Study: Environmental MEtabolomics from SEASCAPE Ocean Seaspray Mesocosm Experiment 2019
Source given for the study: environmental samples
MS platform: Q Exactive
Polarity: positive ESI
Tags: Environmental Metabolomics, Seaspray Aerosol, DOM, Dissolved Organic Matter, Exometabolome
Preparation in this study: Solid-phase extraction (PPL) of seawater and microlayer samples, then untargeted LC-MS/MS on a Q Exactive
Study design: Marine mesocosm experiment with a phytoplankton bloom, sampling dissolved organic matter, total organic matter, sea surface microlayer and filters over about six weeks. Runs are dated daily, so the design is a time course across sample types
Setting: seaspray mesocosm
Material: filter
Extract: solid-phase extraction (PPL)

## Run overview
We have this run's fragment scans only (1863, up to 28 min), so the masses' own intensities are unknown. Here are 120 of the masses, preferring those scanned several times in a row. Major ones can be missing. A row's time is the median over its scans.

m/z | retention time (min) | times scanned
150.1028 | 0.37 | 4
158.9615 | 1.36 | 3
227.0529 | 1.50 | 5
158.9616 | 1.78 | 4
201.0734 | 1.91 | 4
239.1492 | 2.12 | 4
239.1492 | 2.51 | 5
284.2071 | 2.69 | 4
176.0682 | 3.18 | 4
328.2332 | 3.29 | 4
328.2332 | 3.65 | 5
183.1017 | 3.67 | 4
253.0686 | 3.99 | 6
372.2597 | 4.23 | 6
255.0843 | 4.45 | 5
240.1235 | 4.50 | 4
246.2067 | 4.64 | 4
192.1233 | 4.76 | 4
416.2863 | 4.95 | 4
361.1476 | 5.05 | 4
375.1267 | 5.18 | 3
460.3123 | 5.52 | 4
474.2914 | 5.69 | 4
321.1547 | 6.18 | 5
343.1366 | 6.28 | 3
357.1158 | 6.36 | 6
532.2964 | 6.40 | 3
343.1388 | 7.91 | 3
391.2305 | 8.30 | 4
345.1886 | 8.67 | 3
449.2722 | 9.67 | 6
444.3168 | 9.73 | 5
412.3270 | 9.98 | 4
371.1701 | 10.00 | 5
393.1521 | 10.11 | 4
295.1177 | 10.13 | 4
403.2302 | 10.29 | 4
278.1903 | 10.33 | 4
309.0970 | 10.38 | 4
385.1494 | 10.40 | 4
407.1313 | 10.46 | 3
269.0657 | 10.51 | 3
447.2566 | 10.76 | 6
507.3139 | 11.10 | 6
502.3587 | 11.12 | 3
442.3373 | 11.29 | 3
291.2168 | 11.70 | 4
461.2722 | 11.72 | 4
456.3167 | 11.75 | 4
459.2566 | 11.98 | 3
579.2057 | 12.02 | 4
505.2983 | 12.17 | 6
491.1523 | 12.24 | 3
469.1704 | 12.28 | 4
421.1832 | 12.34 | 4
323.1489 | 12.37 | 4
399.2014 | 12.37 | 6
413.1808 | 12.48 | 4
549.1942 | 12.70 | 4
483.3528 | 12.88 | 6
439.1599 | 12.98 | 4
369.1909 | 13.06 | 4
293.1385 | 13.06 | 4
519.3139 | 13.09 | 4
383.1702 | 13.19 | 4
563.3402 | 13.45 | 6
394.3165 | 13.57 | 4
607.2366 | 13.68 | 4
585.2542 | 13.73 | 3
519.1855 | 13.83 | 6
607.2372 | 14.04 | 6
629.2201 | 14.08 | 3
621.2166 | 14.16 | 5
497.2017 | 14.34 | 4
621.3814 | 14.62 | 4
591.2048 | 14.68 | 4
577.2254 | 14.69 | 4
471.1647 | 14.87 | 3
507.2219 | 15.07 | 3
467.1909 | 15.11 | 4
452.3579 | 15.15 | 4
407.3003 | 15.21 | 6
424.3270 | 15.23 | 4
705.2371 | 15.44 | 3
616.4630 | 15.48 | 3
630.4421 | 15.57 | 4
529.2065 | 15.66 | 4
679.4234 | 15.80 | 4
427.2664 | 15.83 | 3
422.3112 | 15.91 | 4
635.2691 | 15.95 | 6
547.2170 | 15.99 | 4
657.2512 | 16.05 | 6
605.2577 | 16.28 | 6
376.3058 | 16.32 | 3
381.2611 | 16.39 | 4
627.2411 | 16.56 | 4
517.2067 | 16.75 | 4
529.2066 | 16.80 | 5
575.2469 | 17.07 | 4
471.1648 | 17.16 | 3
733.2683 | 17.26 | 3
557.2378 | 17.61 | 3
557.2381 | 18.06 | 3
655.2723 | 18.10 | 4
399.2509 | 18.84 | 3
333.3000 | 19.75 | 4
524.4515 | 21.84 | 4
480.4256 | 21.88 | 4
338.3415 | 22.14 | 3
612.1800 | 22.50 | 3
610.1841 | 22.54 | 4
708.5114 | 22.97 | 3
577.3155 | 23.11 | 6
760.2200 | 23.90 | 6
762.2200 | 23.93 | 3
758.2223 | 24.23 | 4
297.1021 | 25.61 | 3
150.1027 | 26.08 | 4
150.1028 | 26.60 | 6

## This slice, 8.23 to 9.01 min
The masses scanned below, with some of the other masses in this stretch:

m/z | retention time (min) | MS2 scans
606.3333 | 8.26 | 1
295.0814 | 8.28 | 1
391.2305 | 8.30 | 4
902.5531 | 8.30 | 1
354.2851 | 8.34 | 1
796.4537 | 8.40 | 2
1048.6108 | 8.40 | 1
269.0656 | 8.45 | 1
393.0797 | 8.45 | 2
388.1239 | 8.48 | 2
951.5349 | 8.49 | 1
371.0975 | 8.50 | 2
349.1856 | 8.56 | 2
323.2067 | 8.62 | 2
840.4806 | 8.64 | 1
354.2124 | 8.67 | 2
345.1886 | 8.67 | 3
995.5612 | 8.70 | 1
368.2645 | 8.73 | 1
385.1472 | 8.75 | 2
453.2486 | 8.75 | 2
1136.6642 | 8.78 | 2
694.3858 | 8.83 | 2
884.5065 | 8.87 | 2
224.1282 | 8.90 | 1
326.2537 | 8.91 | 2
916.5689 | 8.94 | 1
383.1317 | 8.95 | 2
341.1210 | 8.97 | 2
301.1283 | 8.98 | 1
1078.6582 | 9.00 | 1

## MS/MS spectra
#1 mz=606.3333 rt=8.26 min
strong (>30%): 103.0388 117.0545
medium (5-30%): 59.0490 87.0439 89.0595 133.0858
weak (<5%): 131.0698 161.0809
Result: Likely COC(=O)COCCOCCOCCOCCOCCOCCOCCOCCOCCOCCOCC(=O)O (C25H48O15, [M+NH4]+).
Structure candidates for C25H48O15 [M+NH4]+, most likely first: COC(=O)COCCOCCOCCOCCOCCOCCOCCOCCOCCOCCOCC(=O)O (71%); none of these (29%)
Peak assignments: m/z 59.0490 C3H7O+; m/z 87.0439 C4H7O2+; m/z 89.0595 C4H9O2+; m/z 103.0388 C4H7O3+; m/z 117.0545 C5H9O3+ (*CCOCC(=O)OC); m/z 133.0858 C6H13O3+; m/z 161.0809 C7H13O4+ (*CCOCCOCC(=O)OC)

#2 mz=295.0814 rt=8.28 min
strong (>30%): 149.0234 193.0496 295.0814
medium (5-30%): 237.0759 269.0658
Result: Ion formula probably C14H15O7+. Possibly formed in the source.
Peak assignments: m/z 149.0234 C8H5O3+; m/z 193.0496 C10H9O4+; m/z 237.0759 C12H13O5+; m/z 269.0658 C12H13O7+; m/z 295.0814 precursor

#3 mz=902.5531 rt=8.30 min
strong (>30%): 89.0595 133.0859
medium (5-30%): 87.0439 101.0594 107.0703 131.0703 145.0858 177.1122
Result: Ion formula probably C39H84NO21+.
Peak assignments: m/z 87.0439 C4H7O2+; m/z 89.0595 C4H9O2+; m/z 101.0594 C5H9O2+; m/z 107.0703 C4H11O3+; m/z 131.0703 C6H11O3+; m/z 133.0859 C6H13O3+; m/z 145.0858 C7H13O3+; m/z 177.1122 C8H17O4+

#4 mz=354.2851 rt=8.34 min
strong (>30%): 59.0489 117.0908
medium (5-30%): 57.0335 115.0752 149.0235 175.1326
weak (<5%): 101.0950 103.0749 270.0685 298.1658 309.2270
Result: Ion C17H40NO6+, likely [M+NH4]+ of C17H36O6; structure open.
Structure candidates for C17H36O6 [M+NH4]+, most likely first: CCOCC(C)OCC(C)OCC(C)OCC(C)OCC(C)O (46%); CCOC(C)COC(C)COC(C)COC(C)COC(C)CO (29%); none of these (25%)
Peak assignments: m/z 57.0335 C3H5O+; m/z 59.0489 C3H7O+; m/z 115.0752 C6H11O2+; m/z 117.0908 C6H13O2+; m/z 175.1326 C9H19O3+; m/z 309.2270 C15H33O6+

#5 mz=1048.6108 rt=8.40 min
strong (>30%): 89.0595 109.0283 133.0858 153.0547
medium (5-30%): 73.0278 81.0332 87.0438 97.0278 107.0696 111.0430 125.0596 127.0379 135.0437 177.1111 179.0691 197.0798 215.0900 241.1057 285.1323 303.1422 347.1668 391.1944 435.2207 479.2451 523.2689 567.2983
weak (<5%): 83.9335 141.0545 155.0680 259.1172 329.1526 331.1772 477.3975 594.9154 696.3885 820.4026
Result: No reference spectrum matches. Formula: undetermined. Small ions: 153.0547 C8H9O3+, 133.0858 C6H13O3+, 125.0596 C7H9O2+, 109.0283 C6H5O2+, 89.0595 C4H9O2+, 87.0438 C4H7O2+, 81.0332 C5H5O+. Possible markers: 133.0858 (polyethylene glycol unit), 89.0595 (polyethylene glycol unit).

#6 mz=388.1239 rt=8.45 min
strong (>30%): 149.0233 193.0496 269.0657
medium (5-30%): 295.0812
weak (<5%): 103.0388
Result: Ion C16H22NO10+, likely [M+NH4]+ of C16H18O10; structure open.
Peak assignments: m/z 103.0388 C4H7O3+; m/z 149.0233 C8H5O3+; m/z 193.0496 C10H9O4+; m/z 269.0657 C12H13O7+; m/z 295.0812 C14H15O7+

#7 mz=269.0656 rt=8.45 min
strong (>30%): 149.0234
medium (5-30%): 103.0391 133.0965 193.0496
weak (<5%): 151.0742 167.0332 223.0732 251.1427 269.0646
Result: Ion C12H13O7+, likely [M+H]+ of C12H12O7; structure open. Class: Benzene and substituted derivatives.
Peak assignments: m/z 103.0391 C4H7O3+; m/z 149.0234 C8H5O3+; m/z 193.0496 C10H9O4+; m/z 269.0646 precursor

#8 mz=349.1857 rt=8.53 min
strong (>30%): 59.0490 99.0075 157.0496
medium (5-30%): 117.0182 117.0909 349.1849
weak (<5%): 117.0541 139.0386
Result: Ion C16H29O8+, likely [M+H]+ of C16H28O8; structure open. Class: Fatty Acyls.
Peak assignments: m/z 59.0490 C3H7O+; m/z 99.0075 C4H3O3+; m/z 117.0182 C4H5O4+; m/z 117.0909 C6H13O2+; m/z 157.0496 C7H9O4+; m/z 349.1849 precursor

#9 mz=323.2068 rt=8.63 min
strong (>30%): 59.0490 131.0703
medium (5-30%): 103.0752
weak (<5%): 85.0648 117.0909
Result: Ion C15H31O7+, likely [M+H]+ of C15H30O7; structure open. Class: Organooxygen compounds.
Structure candidates for C15H30O7 [M+H]+, most likely first: CC(O)COC(C)COC(C)COC(C)COC(C)C(=O)O (in silico) (16%); CC(O)COC(C)COC(C)COC(C)COCCC(=O)O (3%); none of these (81%)
Peak assignments: m/z 59.0490 C3H7O+; m/z 103.0752 C5H11O2+; m/z 131.0703 C6H11O3+

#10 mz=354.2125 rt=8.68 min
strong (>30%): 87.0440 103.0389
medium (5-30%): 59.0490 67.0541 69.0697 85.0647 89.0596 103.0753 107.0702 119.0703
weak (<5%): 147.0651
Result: Ion C15H32NO8+, likely [M+NH4]+ of C15H28O8; structure open.
Structure candidates for C15H28O8 [M+NH4]+, most likely first: C=CCOCCOCCOCCOCCOCCOCC(=O)O (18%); none of these (82%)
Peak assignments: m/z 59.0490 C3H7O+; m/z 67.0541 C5H7+; m/z 69.0697 C5H9+; m/z 85.0647 C5H9O+; m/z 87.0440 C4H7O2+; m/z 89.0596 C4H9O2+; m/z 103.0389 C4H7O3+; m/z 103.0753 C5H11O2+; m/z 107.0702 C4H11O3+; m/z 119.0703 C5H11O3+

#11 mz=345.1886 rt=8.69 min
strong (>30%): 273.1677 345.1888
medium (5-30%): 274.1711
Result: Appears at about the same time as scan 9, and together they fit one molecule, C15H30O7, as [M+H]+ there and [M+Na]+ here. So this ion is probably C15H30NaO7+.
Structure candidates for C15H30O7 [M+Na]+, most likely first: CC(O)COC(C)COC(C)COC(C)COCCC(=O)O (22%); CC(O)COC(C)COC(C)COC(C)COC(C)C(=O)O (in silico) (12%); CCCCOCCOCCOCCOCCOCCC(=O)O (7%); none of these (59%)
Peak assignments: m/z 273.1677 C12H26NaO5+; m/z 345.1888 precursor

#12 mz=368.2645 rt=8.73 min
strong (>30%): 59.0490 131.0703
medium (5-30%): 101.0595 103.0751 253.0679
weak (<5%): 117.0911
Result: Ion C17H38NO7+, likely [M+NH4]+ of C17H34O7; structure open.
Peak assignments: m/z 59.0490 C3H7O+; m/z 101.0595 C5H9O2+; m/z 103.0751 C5H11O2+; m/z 131.0703 C6H11O3+

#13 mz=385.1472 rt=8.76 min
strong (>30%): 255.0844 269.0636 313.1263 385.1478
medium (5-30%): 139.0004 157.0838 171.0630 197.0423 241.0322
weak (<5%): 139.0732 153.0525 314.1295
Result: Ion C16H26NaO9+, likely [M+Na]+ of C16H26O9; structure open.
Peak assignments: m/z 139.0004 C4H4NaO4+; m/z 157.0838 C6H14NaO3+; m/z 171.0630 C6H12NaO4+; m/z 197.0423 C7H10NaO5+; m/z 241.0322 C8H10NaO7+; m/z 255.0844 C10H16NaO6+; m/z 269.0636 C10H14NaO7+; m/z 313.1263 C13H22NaO7+; m/z 385.1478 precursor

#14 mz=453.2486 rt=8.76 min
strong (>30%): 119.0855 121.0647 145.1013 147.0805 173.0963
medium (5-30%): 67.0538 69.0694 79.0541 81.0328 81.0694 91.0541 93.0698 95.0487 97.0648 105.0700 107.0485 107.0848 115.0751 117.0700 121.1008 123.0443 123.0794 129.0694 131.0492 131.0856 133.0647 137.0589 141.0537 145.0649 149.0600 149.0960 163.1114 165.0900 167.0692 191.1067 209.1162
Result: Ion formula C24H37O8+; adduct and structure open.
Peak assignments: m/z 67.0538 C5H7+; m/z 69.0694 C5H9+; m/z 79.0541 C6H7+; m/z 81.0328 C5H5O+; m/z 81.0694 C6H9+; m/z 91.0541 C7H7+; m/z 93.0698 C7H9+; m/z 95.0487 C6H7O+; m/z 97.0648 C6H9O+; m/z 105.0700 C8H9+; m/z 107.0485 C7H7O+; m/z 107.0848 C8H11+; m/z 115.0751 C6H11O2+; m/z 117.0700 C9H9+; m/z 119.0855 C9H11+; m/z 121.0647 C8H9O+; m/z 121.1008 C9H13+; m/z 123.0443 C7H7O2+; m/z 129.0694 C10H9+; m/z 131.0492 C9H7O+; m/z 131.0856 C10H11+; m/z 133.0647 C9H9O+; m/z 137.0589 C8H9O2+; m/z 141.0537 C7H9O3+; m/z 145.0649 C10H9O+; m/z 145.1013 C11H13+; m/z 147.0805 C10H11O+; m/z 149.0600 C9H9O2+; m/z 149.0960 C10H13O+; m/z 163.1114 C11H15O+; m/z 165.0900 C10H13O2+; m/z 173.0963 C12H13O+; m/z 191.1067 C12H15O2+; m/z 209.1162 C12H17O3+

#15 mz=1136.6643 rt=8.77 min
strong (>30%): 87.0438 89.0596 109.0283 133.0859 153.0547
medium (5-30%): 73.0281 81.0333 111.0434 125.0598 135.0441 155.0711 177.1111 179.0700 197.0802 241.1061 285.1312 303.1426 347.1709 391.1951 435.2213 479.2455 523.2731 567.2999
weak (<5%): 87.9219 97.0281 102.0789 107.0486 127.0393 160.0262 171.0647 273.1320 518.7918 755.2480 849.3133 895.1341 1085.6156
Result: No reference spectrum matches. Formula: undetermined. Small ions: 153.0547 C8H9O3+, 133.0859 C6H13O3+, 125.0598 C7H9O2+, 109.0283 C6H5O2+, 89.0596 C4H9O2+, 87.0438 C4H7O2+, 81.0333 C5H5O+, 73.0281 C3H5O2+. Possible markers: 133.0859 (polyethylene glycol unit), 89.0596 (polyethylene glycol unit).

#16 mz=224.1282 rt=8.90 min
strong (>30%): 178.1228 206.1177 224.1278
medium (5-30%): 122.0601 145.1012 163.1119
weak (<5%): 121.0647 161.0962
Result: Ion formula C12H18NO3+; adduct and structure open.
Peak assignments: m/z 121.0647 C8H9O+; m/z 122.0601 C7H8NO+; m/z 145.1012 C11H13+; m/z 161.0962 C11H13O+; m/z 163.1119 C11H15O+; m/z 178.1228 C11H16NO+; m/z 206.1177 C12H16NO2+; m/z 224.1278 precursor

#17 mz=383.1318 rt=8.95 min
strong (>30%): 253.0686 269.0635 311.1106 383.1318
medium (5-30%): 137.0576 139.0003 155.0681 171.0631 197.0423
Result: Ion C16H24NaO9+, likely [M+Na]+ of C16H24O9; structure open.
Peak assignments: m/z 137.0576 C6H10NaO2+; m/z 139.0003 C4H4NaO4+; m/z 155.0681 C6H12NaO3+; m/z 171.0631 C6H12NaO4+; m/z 197.0423 C7H10NaO5+; m/z 253.0686 C10H14NaO6+; m/z 269.0635 C10H14NaO7+; m/z 311.1106 C13H20NaO7+; m/z 383.1318 precursor

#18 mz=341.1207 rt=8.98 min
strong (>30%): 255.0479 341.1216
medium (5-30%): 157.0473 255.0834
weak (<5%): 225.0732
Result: Ion C14H22NaO8+, likely [M+Na]+ of C14H22O8; structure open.
Peak assignments: m/z 157.0473 C5H10NaO4+; m/z 225.0732 C9H14NaO5+; m/z 255.0479 C9H12NaO7+; m/z 255.0834 C10H16NaO6+; m/z 341.1216 precursor

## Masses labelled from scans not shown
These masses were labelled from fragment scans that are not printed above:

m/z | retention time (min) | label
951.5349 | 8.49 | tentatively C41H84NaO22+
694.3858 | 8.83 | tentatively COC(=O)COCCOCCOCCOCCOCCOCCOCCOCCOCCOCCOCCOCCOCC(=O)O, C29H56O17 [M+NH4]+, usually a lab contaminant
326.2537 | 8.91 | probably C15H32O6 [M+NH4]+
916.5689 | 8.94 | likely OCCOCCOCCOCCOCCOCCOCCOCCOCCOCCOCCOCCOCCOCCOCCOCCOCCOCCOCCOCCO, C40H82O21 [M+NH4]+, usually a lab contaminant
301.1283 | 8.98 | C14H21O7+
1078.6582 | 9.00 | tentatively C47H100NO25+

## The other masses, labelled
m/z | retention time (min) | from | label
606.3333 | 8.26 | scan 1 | likely COC(=O)COCCOCCOCCOCCOCCOCCOCCOCCOCCOCCOCC(=O)O, C25H48O15 [M+NH4]+, usually a lab contaminant
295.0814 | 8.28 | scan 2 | tentatively C14H15O7+
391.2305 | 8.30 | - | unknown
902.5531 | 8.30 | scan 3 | tentatively C39H84NO21+
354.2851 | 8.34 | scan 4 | probably C17H36O6 [M+NH4]+
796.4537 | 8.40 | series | likely a PEG-type polymer or detergent, in a series 44.026 Da apart in neutral mass
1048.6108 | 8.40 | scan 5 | unknown
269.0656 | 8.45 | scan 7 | probably C12H12O7 [M+H]+
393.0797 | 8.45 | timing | probably [M+Na]+ of the molecule that gives 388.1239 (C16H18O10)
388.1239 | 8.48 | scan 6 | probably C16H18O10 [M+NH4]+
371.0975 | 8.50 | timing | probably [M+H]+ of the molecule that gives 388.1239 (C16H18O10)
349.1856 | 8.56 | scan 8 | probably C16H28O8 [M+H]+
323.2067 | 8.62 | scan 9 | probably C15H30O7 [M+H]+
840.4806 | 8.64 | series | likely a PEG-type polymer or detergent, in a series 44.026 Da apart in neutral mass
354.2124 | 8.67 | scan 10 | probably C15H28O8 [M+NH4]+
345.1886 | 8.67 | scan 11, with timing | probably [M+Na]+ of the molecule that gives 323.2067 (C15H30O7)
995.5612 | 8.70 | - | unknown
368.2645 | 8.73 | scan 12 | probably C17H34O7 [M+NH4]+
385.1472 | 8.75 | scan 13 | probably C16H26O9 [M+Na]+
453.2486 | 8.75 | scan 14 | C24H37O8+
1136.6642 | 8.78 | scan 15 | unknown
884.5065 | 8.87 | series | likely a PEG-type polymer or detergent, in a series 44.026 Da apart in neutral mass
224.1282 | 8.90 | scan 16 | C12H18NO3+
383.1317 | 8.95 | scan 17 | probably C16H24O9 [M+Na]+
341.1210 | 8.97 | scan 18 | probably C14H22O8 [M+Na]+

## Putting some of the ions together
- At 8.48 min, 3 masses probably come from one molecule, C16H18O10: 388.1239 [M+NH4]+, 371.0975 [M+H]+ and 393.0797 [M+Na]+.
- At 8.62 min, 2 masses probably come from one molecule, C15H30O7: 323.2067 [M+H]+ and 345.1886 [M+Na]+.